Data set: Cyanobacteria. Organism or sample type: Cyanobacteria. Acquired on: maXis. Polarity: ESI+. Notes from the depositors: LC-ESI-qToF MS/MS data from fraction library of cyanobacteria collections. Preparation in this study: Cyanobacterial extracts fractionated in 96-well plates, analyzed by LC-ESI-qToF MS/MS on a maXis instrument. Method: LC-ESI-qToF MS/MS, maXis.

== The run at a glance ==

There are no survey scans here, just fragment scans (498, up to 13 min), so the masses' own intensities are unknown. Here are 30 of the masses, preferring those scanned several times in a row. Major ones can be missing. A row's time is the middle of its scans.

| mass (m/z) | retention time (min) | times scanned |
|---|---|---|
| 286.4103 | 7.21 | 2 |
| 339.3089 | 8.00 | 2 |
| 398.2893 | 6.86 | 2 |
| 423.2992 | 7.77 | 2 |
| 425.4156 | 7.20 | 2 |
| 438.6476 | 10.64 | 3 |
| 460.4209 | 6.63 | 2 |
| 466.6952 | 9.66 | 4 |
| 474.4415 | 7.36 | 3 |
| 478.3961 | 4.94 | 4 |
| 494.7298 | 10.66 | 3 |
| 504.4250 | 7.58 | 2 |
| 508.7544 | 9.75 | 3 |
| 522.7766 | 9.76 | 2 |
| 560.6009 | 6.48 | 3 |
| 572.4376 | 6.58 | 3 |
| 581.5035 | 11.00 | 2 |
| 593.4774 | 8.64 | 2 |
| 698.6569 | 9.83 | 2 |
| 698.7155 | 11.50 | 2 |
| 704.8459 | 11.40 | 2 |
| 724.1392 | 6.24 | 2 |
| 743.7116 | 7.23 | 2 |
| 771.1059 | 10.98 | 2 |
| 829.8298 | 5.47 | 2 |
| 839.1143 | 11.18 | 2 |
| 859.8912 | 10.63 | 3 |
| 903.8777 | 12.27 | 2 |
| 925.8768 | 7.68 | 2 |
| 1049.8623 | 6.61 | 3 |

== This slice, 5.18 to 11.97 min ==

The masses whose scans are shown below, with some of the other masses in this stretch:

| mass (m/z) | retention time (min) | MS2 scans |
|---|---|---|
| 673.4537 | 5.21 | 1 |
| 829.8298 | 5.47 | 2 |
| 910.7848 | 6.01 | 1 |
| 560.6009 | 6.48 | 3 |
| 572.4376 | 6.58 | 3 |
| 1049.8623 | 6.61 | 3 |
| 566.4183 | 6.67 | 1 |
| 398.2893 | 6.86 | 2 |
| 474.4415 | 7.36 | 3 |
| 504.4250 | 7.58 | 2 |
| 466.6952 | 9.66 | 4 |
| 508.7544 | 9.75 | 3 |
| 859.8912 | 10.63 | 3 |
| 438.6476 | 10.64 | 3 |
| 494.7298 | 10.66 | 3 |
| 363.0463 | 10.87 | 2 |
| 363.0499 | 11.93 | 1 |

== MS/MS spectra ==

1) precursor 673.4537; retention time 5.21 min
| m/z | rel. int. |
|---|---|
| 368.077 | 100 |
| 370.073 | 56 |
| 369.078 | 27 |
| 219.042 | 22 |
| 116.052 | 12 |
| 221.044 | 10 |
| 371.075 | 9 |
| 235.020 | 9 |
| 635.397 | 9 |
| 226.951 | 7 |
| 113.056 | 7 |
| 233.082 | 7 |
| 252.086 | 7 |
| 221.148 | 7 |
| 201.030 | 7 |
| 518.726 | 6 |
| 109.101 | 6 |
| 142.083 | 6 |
Ion formula probably C36H65O11+. This ion alone may not settle the call.

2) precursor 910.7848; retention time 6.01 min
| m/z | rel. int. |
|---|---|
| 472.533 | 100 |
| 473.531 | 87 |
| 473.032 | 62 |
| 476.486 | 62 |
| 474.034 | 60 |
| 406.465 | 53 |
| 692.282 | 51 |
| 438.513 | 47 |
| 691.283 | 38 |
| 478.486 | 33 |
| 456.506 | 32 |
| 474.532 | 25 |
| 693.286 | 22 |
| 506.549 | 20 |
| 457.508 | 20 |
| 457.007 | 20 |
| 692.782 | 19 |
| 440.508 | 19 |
Ion formula probably C58H104NO6+. Much of the strong signal is not assigned to this ion.

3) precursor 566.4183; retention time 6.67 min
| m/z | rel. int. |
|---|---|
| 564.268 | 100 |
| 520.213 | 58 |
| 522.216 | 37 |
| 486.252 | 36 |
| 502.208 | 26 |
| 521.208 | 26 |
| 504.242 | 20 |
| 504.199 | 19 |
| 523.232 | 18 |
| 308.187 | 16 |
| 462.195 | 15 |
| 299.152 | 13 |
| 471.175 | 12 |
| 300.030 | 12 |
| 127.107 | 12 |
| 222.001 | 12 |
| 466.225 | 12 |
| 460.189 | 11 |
Ion formula probably C29H61NO7P+. Much of the strong signal is not assigned to this ion.

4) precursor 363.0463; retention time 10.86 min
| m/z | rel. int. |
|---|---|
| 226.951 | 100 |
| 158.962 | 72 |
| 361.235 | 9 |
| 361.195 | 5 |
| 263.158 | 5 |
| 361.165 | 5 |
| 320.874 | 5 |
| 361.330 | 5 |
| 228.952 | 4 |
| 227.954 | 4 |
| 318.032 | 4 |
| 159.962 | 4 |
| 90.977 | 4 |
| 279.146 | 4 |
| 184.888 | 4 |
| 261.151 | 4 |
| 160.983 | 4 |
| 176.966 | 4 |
Reads as inorganic or metal-containing ion.

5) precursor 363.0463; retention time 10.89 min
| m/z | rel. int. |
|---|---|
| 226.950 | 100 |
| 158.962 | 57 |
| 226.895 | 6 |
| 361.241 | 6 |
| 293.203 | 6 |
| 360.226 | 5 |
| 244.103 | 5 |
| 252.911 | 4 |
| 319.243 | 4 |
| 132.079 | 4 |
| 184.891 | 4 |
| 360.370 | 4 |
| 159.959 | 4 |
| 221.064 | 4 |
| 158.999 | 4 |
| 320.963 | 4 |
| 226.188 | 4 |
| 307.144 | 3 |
Reads as inorganic or metal-containing ion.

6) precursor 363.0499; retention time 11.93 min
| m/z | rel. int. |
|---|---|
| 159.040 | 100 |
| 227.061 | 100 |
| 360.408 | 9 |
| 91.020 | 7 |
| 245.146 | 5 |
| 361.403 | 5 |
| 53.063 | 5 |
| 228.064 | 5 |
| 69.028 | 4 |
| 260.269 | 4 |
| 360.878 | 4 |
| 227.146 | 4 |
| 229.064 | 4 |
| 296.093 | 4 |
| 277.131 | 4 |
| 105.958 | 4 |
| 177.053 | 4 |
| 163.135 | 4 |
Reads as inorganic or metal-containing ion. This scan alone may not settle the call.

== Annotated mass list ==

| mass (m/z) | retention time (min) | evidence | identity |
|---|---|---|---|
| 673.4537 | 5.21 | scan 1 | tentatively C36H65O11+ |
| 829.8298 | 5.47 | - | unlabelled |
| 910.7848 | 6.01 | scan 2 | tentatively C58H104NO6+ (the spectrum may be mixed) |
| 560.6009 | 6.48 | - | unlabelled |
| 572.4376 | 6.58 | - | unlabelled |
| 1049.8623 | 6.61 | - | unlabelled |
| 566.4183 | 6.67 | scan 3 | tentatively C29H61NO7P+ (the spectrum may be mixed) |
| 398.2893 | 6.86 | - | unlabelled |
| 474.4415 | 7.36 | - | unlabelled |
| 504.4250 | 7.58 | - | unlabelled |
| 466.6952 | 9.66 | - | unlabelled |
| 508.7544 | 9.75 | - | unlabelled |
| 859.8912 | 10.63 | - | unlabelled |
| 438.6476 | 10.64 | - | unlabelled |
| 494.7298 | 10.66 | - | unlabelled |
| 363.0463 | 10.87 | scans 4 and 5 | probably an inorganic or metal-containing ion |
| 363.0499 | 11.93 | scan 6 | probably an inorganic or metal-containing ion |